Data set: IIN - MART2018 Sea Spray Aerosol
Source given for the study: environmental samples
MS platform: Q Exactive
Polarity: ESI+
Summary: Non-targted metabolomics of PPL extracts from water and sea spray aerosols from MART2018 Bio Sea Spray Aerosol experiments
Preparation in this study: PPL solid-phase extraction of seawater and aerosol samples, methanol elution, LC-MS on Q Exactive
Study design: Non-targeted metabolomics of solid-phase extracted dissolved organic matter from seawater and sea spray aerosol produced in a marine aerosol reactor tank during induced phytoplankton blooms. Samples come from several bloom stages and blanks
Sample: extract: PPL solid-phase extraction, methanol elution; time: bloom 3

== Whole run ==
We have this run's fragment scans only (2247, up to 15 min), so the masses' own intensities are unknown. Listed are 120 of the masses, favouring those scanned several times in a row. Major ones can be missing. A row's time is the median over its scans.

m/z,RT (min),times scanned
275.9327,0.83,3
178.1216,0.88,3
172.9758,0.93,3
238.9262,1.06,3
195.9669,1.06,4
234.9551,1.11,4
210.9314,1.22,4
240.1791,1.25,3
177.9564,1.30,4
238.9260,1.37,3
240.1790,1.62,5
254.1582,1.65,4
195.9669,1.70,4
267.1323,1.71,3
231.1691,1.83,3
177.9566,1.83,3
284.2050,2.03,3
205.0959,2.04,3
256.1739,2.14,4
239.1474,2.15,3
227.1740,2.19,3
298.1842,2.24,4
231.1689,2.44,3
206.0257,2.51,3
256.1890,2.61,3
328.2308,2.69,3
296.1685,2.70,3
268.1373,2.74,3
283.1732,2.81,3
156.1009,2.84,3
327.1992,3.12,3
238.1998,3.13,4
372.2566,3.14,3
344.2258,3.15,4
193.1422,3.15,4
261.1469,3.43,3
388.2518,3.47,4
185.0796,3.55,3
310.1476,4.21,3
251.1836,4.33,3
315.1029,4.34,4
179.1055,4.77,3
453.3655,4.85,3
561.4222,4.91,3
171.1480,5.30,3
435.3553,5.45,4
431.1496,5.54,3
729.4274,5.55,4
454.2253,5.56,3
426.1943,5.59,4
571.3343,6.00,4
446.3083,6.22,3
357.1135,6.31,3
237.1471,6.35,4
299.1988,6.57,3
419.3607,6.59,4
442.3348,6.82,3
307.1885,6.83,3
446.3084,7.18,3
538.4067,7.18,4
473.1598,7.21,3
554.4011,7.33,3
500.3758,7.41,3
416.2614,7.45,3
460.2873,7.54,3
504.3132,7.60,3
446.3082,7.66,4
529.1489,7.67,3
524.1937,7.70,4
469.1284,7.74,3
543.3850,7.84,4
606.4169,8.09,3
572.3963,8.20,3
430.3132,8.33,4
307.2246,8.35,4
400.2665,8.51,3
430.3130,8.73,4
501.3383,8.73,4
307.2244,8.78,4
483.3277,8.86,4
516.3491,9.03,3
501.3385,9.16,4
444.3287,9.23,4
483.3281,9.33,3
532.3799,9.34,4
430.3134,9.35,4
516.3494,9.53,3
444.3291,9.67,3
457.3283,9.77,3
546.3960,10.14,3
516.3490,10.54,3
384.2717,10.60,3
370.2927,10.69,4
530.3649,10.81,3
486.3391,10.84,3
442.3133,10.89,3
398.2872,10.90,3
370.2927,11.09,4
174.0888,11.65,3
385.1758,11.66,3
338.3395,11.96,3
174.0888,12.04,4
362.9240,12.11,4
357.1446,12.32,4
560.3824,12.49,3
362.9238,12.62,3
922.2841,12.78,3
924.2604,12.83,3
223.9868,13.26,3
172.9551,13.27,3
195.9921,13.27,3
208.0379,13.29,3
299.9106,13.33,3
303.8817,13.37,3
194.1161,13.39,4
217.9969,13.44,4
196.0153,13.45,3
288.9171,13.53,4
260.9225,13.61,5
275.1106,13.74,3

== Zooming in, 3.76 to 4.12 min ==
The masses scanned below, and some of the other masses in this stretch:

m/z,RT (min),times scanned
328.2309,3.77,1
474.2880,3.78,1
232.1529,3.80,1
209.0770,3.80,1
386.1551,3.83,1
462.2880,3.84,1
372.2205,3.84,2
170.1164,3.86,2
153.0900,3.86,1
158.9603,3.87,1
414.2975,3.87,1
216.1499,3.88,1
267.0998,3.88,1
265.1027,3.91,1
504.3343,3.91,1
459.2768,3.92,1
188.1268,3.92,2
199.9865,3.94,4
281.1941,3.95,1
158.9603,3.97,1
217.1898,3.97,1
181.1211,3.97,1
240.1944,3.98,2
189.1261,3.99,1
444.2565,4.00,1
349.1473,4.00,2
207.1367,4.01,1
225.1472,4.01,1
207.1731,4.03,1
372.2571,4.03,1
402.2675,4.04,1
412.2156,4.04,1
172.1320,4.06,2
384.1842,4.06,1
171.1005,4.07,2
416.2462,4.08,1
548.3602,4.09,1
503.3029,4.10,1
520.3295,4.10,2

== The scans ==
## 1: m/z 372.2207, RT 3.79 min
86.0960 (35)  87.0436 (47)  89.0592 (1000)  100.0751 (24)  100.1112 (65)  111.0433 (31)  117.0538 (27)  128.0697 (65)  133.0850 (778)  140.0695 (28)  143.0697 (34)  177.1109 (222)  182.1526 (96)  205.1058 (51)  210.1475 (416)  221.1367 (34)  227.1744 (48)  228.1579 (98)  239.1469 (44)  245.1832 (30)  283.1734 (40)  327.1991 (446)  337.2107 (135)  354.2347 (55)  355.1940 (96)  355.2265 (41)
The ion is C15H34NO9+. Likely class: Carboxylic acids and derivatives.
Peak formulas, by exact mass: m/z 87.0436 C4H7O2+; m/z 89.0592 C4H9O2+; m/z 133.0850 C6H13O3+; m/z 177.1109 C8H17O4+ (loss of C7H17NO5); m/z 182.1526 C11H20NO+; m/z 210.1475 C12H20NO2+; m/z 228.1579 C12H22NO3+; m/z 239.1469 C10H23O6+ (loss of C5H11NO3); m/z 283.1734 C12H27O7+ (loss of C3H7NO2); m/z 327.1991 C14H31O8+ (loss of CH3NO); m/z 355.1940 C15H31O9+ (loss of NH3)

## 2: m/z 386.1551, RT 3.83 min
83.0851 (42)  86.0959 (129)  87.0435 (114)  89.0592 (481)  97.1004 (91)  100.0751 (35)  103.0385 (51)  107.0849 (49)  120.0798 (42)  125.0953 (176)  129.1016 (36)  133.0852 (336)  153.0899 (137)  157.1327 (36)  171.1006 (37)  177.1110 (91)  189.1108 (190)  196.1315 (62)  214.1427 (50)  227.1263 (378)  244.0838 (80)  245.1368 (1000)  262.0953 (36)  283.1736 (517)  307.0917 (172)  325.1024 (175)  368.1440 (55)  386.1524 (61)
Mass differences fit C2H8NO4P to 245.1368. Fragments with one fitting formula: 133.0852 C6H13O3+, 125.0953 C8H13O+, 103.0385 C4H7O3+, 97.1004 C7H13+, 89.0592 C4H9O2+, 87.0435 C4H7O2+, 86.0959 C5H12N+. Commonly read as 133.0852 (polyethylene glycol unit), 89.0592 (polyethylene glycol unit), though other structures fit. Candidate ion formulas, none certain: C14H29NO9P+ 0.32. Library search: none.

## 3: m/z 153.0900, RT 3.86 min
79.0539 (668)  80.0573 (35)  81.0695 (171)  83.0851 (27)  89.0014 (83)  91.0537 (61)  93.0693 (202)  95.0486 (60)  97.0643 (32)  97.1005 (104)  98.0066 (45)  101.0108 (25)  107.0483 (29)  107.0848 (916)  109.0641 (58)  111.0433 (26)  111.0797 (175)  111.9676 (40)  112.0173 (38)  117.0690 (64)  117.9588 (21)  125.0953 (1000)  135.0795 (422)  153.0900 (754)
The ion is C9H13O2+. May be an in-source fragment.
Peak formulas, by exact mass: m/z 79.0539 C6H7+ (loss of C3H6O2); m/z 81.0695 C6H9+ (loss of C3H4O2); m/z 91.0537 C7H7+ (loss of C2H6O2); m/z 93.0693 C7H9+ (loss of C2H4O2); m/z 95.0486 C6H7O+ (loss of C3H6O); m/z 97.1005 C7H13+ (loss of C2O2); m/z 107.0848 C8H11+ (loss of CH2O2); m/z 109.0641 C7H9O+ (loss of C2H4O); m/z 111.0797 C7H11O+ (loss of C2H2O); m/z 117.0690 C9H9+ (loss of 2 H2O); m/z 125.0953 C8H13O+ (loss of CO); m/z 135.0795 C9H11O+ (loss of H2O); m/z 153.0900 precursor

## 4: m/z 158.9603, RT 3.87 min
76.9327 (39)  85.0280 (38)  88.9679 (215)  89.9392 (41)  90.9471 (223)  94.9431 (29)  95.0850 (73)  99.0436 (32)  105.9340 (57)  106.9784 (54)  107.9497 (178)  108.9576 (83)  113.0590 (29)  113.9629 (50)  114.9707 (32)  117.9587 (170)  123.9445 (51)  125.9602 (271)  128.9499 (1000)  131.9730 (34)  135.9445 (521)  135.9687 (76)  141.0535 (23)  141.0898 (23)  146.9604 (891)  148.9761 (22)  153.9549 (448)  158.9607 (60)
Likely inorganic or metal-containing ion.

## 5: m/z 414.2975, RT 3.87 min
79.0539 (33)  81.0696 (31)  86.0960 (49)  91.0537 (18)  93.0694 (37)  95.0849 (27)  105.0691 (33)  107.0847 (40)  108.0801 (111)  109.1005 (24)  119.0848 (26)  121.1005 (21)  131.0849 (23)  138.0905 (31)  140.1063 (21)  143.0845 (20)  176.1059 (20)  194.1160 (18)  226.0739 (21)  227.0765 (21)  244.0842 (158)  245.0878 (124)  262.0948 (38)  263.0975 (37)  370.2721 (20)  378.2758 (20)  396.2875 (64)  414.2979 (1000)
Ion formula probably C26H40NO3+.
Peak formulas, by exact mass: m/z 79.0539 C6H7+; m/z 81.0696 C6H9+; m/z 86.0960 C5H12N+; m/z 91.0537 C7H7+; m/z 93.0694 C7H9+; m/z 95.0849 C7H11+; m/z 105.0691 C8H9+; m/z 107.0847 C8H11+; m/z 108.0801 C7H10N+; m/z 109.1005 C8H13+; m/z 119.0848 C9H11+; m/z 121.1005 C9H13+; m/z 131.0849 C10H11+; m/z 138.0905 C8H12NO+; m/z 140.1063 C8H14NO+; m/z 143.0845 C11H11+; m/z 176.1059 C11H14NO+; m/z 194.1160 C11H16NO2+; m/z 370.2721 C24H36NO2+ (loss of C2H4O); m/z 378.2758 C26H36NO+ (loss of 2 H2O); m/z 396.2875 C26H38NO2+ (loss of H2O); m/z 414.2979 precursor

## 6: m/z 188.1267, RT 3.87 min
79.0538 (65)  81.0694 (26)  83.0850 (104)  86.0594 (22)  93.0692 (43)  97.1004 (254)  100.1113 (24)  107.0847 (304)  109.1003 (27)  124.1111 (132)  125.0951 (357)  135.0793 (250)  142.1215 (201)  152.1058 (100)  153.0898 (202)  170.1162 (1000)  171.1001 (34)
Tentatively 9-amino-9-oxononanoic acid, NC(=O)CCCCCCCC(=O)O (C9H17NO3, [M+H]+). Likely class: Fatty Acyls.
Peak formulas, by exact mass: m/z 79.0538 C6H7+; m/z 83.0850 C6H11+ (loss of C3H7NO3); m/z 93.0692 C7H9+; m/z 97.1004 C7H13+ (loss of C2H5NO3); m/z 107.0847 C8H11+; m/z 124.1111 C8H14N+ (loss of CH2O2 + H2O); m/z 125.0951 C8H13O+ (loss of CH5NO2); m/z 135.0793 C9H11O+ (loss of 2 H2O + NH3); m/z 142.1215 C8H16NO+ (loss of CH2O2); m/z 152.1058 C9H14NO+ (loss of 2 H2O); m/z 153.0898 C9H13O2+ (loss of H2O + NH3); m/z 170.1162 C9H16NO2+ (loss of H2O)
Chance of each structure for C9H17NO3 [M+H]+: 9-amino-9-oxononanoic acid, NC(=O)CCCCCCCC(=O)O: 0.53; 8-amino-7-oxononanoic acid, CC(N)C(=O)CCCCCC(=O)O: 0.07; 8-amino-2-methyl-8-oxooctanoic acid, CC(CCCCCC(N)=O)C(=O)O: 0.05; not listed: 0.35

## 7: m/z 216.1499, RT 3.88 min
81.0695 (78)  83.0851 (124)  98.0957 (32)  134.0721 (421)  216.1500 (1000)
C12H23ClN+; most likely C12H22ClN as [M+H]+. No structure assigned.
Peak formulas, by exact mass: m/z 81.0695 C6H9+ (loss of C6H14ClN); m/z 83.0851 C6H11+ (loss of C6H12ClN); m/z 98.0957 C6H12N+ (loss of C6H11Cl); m/z 134.0721 C6H13ClN+ (loss of C6H10); m/z 216.1500 precursor
Chance of each structure for C12H22ClN [M+H]+: 2-chloro-N-cyclohexylcyclohexan-1-amine, ClC1CCCCC1NC1CCCCC1: 0.36; 4-chloro-N-cyclohexylcyclohexan-1-amine, ClC1CCC(NC2CCCCC2)CC1: 0.06; N-[(3-chlorocyclopentyl)methyl]cyclohexanamine, ClC1CCC(CNC2CCCCC2)C1: 0.05; N-[(2-chlorocyclopentyl)methyl]cyclohexanamine, ClC1CCCC1CNC1CCCCC1: 0.04; not listed: 0.49

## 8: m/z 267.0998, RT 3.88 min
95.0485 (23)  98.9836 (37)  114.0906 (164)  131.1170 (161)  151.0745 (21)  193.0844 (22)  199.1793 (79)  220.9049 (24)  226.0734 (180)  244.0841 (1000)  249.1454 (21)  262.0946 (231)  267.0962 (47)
Ion formula probably C17H15O3+. The call may need more than this one scan. Some main peaks are unassigned, so the spectrum may be mixed.

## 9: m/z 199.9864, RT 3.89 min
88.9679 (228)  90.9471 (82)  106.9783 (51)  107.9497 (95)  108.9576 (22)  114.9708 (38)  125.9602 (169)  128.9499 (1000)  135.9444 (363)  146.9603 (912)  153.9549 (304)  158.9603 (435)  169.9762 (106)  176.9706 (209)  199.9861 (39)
Likely inorganic or metal-containing ion.

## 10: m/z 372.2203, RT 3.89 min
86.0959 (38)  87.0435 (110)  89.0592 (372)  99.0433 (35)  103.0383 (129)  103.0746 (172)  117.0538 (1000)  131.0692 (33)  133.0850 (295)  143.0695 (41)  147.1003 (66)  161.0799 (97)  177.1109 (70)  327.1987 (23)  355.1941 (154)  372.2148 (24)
[M+NH4]+ of C15H30O9, probably COC(=O)COCCOCCOCCOCCOCCOCCO.
Peak formulas, by exact mass: m/z 87.0435 C4H7O2+; m/z 89.0592 C4H9O2+ from *CCOCCO; m/z 103.0383 C4H7O3+; m/z 103.0746 C5H11O2+; m/z 117.0538 C5H9O3+; m/z 133.0850 C6H13O3+ from *CCOCCOCCO; m/z 143.0695 C7H11O3+; m/z 147.1003 C7H15O3+; m/z 161.0799 C7H13O4+; m/z 177.1109 C8H17O4+ from *CCOCCOCCOCCO; m/z 355.1941 C15H31O9+ (loss of NH3)
Chance of each structure for C15H30O9 [M+NH4]+: COC(=O)COCCOCCOCCOCCOCCOCCO: 0.72; O=C(O)CCOCCOCCOCCOCCOCCOCCO: 0.05; not listed: 0.23

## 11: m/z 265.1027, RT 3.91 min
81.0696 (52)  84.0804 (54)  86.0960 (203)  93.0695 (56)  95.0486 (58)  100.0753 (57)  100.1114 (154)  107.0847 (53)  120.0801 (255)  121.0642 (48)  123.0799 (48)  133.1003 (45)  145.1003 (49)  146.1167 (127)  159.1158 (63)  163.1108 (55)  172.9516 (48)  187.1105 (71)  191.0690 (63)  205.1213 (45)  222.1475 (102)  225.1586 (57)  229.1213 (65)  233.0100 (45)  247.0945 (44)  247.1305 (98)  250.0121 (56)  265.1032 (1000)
Fragments with one fitting formula: 163.1108 C11H15O+, 133.1003 C10H13+, 123.0799 C8H11O+, 121.0642 C8H9O+, 107.0847 C8H11+, 100.0753 C5H10NO+, 95.0486 C6H7O+, 93.0695 C7H9+, 81.0696 C6H9+. Candidate ion formulas, none certain: C10H21N2O2S2+ 0.32. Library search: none.

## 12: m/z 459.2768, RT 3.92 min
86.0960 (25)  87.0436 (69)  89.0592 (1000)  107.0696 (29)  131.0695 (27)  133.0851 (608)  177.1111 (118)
Best structure, with high confidence: decaethylene glycol, OCCOCCOCCOCCOCCOCCOCCOCCOCCOCCO (C20H42O11, [M+H]+).
Peak formulas, by exact mass: m/z 87.0436 C4H7O2+; m/z 89.0592 C4H9O2+ from *CCOCCO; m/z 133.0851 C6H13O3+ from *CCOCCOCCO; m/z 177.1111 C8H17O4+ from *CCOCCOCCOCCO
Chance of each structure for C20H42O11 [M+H]+: decaethylene glycol, OCCOCCOCCOCCOCCOCCOCCOCCOCCOCCO: 0.92; not listed: 0.08

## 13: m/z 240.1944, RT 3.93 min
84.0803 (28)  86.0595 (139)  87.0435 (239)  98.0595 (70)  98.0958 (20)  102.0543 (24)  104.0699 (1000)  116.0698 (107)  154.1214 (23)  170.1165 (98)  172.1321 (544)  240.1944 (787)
The ion is C14H26NO2+.
Peak formulas, by exact mass: m/z 86.0595 C4H8NO+ (loss of C10H18O); m/z 87.0435 C4H7O2+ (loss of C10H19N); m/z 98.0595 C5H8NO+ (loss of C9H18O); m/z 104.0699 C4H10NO2+ (loss of C10H16); m/z 116.0698 C5H10NO2+ (loss of C9H16); m/z 170.1165 C9H16NO2+ (loss of C5H10); m/z 172.1321 C9H18NO2+ (loss of C5H8); m/z 240.1944 precursor

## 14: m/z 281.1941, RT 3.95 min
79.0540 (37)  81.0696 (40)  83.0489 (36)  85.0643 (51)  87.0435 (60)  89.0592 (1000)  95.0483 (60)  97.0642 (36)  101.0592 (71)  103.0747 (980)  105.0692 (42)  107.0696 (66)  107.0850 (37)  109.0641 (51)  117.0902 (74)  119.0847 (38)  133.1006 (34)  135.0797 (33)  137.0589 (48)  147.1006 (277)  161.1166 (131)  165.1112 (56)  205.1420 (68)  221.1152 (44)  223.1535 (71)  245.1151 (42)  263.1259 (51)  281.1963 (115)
C13H29O6+; most likely C13H28O6 as [M+H]+. No structure assigned.
Peak formulas, by exact mass: m/z 81.0696 C6H9+; m/z 85.0643 C5H9O+; m/z 87.0435 C4H7O2+; m/z 89.0592 C4H9O2+ (loss of C9H20O4); m/z 95.0483 C6H7O+; m/z 101.0592 C5H9O2+; m/z 103.0747 C5H11O2+ (loss of C8H18O4); m/z 105.0692 C8H9+; m/z 107.0696 C4H11O3+ (loss of C9H18O3); m/z 109.0641 C7H9O+; m/z 117.0902 C6H13O2+ (loss of C7H16O4); m/z 137.0589 C8H9O2+; m/z 147.1006 C7H15O3+ (loss of C6H14O3); m/z 161.1166 C8H17O3+ (loss of C5H12O3); m/z 165.1112 C7H17O4+ (loss of C6H12O2); m/z 205.1420 C10H21O4+ (loss of C3H8O2); m/z 223.1535 C10H23O5+ (loss of C3H6O); m/z 281.1963 precursor

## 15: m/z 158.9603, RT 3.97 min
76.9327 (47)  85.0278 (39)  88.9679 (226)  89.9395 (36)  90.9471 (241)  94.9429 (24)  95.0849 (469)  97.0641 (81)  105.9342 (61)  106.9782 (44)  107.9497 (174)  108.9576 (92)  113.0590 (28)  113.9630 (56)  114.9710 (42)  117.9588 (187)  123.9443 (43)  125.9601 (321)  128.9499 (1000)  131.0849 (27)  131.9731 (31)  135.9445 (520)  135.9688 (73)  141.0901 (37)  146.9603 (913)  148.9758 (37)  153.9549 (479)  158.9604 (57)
Likely inorganic or metal-containing ion.

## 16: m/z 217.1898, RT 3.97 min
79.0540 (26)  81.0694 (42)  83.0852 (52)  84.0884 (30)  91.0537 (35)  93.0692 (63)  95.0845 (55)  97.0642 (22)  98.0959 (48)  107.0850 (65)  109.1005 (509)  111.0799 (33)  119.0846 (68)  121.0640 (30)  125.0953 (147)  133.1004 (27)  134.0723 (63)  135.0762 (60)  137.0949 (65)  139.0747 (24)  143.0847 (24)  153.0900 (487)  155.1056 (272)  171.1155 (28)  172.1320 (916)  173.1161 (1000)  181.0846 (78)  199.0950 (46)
Possibly a dimer of the ion at 109.1005. Mass differences fit C2H7N to 172.1320. Fragments with one fitting formula: 172.1320 C9H18NO2+, 95.0845 C7H11+, 83.0852 C6H11+. Formula: undetermined. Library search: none.

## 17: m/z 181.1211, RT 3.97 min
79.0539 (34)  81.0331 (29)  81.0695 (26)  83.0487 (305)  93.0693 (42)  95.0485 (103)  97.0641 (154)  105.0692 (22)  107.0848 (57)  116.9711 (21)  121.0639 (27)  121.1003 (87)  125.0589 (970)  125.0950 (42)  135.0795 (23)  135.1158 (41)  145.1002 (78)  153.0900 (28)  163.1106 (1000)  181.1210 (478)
C11H17O2+; most likely C11H16O2 as [M+H]+. No structure assigned.
Peak formulas, by exact mass: m/z 83.0487 C5H7O+ (loss of C6H10O); m/z 93.0693 C7H9+ (loss of C4H8O2); m/z 95.0485 C6H7O+ (loss of C5H10O); m/z 97.0641 C6H9O+ (loss of C5H8O); m/z 107.0848 C8H11+ (loss of C3H6O2); m/z 121.1003 C9H13+ (loss of C2H4O2); m/z 125.0589 C7H9O2+ (loss of C4H8); m/z 125.0950 C8H13O+ (loss of C3H4O); m/z 135.1158 C10H15+ (loss of CH2O2); m/z 145.1002 C11H13+ (loss of 2 H2O); m/z 163.1106 C11H15O+ (loss of H2O); m/z 181.1210 precursor
Chance of each structure for C11H16O2 [M+H]+: 3-methyl-1-(7-oxabicyclo[2.2.1]heptan-2-yl)but-2-en-1-one, CC(C)=CC(=O)C1CC2CCC1O2: 0.10; 2,2-dimethyl-5,6,7,8-tetrahydro-3H-chromen-4-one, CC1(C)CC(=O)C2=C(CCCC2)O1: 0.06; CC(C)=CC(=O)CC1CCCC1=O (in silico): 0.03; not listed: 0.81

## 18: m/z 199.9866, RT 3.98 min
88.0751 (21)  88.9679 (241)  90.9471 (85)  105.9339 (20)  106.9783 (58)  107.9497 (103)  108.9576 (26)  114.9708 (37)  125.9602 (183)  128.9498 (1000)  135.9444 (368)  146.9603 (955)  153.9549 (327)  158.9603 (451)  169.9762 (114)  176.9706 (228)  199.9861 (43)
Likely inorganic or metal-containing ion.

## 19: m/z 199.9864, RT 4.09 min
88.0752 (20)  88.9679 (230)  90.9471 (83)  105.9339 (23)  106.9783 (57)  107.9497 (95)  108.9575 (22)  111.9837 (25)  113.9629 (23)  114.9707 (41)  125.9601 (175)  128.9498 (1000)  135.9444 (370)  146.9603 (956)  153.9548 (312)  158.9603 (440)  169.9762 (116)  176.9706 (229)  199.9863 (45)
Likely inorganic or metal-containing ion.

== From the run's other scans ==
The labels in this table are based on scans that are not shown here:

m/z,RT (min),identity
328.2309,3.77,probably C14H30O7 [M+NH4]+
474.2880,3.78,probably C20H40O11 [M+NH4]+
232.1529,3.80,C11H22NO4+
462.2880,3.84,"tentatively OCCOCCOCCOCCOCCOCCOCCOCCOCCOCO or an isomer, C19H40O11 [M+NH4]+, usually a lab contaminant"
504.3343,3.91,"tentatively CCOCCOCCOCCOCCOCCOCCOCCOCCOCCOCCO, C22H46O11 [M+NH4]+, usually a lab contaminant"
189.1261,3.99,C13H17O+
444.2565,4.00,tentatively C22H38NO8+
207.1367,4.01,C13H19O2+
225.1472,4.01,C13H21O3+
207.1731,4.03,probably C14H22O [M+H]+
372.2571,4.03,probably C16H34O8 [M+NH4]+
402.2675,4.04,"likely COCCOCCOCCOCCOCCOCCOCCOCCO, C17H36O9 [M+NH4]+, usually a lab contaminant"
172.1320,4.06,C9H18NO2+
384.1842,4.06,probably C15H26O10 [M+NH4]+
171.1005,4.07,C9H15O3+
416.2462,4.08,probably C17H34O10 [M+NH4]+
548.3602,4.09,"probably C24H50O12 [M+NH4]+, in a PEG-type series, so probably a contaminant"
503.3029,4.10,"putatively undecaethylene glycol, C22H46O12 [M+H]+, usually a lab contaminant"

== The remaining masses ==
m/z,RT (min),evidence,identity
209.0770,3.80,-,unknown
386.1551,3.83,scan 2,unknown
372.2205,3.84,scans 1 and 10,"likely COC(=O)COCCOCCOCCOCCOCCOCCO, C15H30O9 [M+NH4]+, usually a lab contaminant"
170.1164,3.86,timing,probably [M+H-H2O]+ of the molecule that gives 188.1268 (tentatively 9-amino-9-oxononanoic acid)
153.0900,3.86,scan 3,C9H13O2+
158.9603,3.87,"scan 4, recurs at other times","probably an inorganic or metal-containing ion (perhaps background, or a peak's tail)"
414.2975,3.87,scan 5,tentatively C26H40NO3+
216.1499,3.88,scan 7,probably C12H22ClN [M+H]+
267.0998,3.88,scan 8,tentatively C17H15O3+ (the spectrum may be mixed)
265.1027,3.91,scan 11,unknown
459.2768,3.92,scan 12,"decaethylene glycol, C20H42O11 [M+H]+, usually a lab contaminant"
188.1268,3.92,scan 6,"tentatively 9-amino-9-oxononanoic acid, C9H17NO3 [M+H]+"
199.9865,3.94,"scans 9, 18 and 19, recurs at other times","probably an inorganic or metal-containing ion (perhaps background, or a peak's tail)"
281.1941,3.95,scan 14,probably C13H28O6 [M+H]+
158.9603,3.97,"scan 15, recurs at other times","probably an inorganic or metal-containing ion (perhaps background, or a peak's tail)"
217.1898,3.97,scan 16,unknown
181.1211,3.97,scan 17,probably C11H16O2 [M+H]+
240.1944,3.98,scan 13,C14H26NO2+
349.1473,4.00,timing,probably [M+H-H2O]+ of the molecule that gives 384.1842 (C15H26O10)
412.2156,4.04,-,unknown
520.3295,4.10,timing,"probably [M+NH4]+ of the molecule that gives 503.3029 (putatively undecaethylene glycol), usually a lab contaminant"

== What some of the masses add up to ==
- At 3.92 min, 2 masses probably come from one molecule, tentatively 9-amino-9-oxononanoic acid (C9H17NO3): 188.1268 [M+H]+ and 170.1164 [M+H-H2O]+.
- At 4.06 min, 2 masses probably come from one molecule, C15H26O10: 384.1842 [M+NH4]+ and 349.1473 [M+H-H2O]+.
- At 4.10 min, 2 masses probably come from one molecule, putatively undecaethylene glycol (C22H46O12), usually a lab contaminant: 503.3029 [M+H]+ and 520.3295 [M+NH4]+.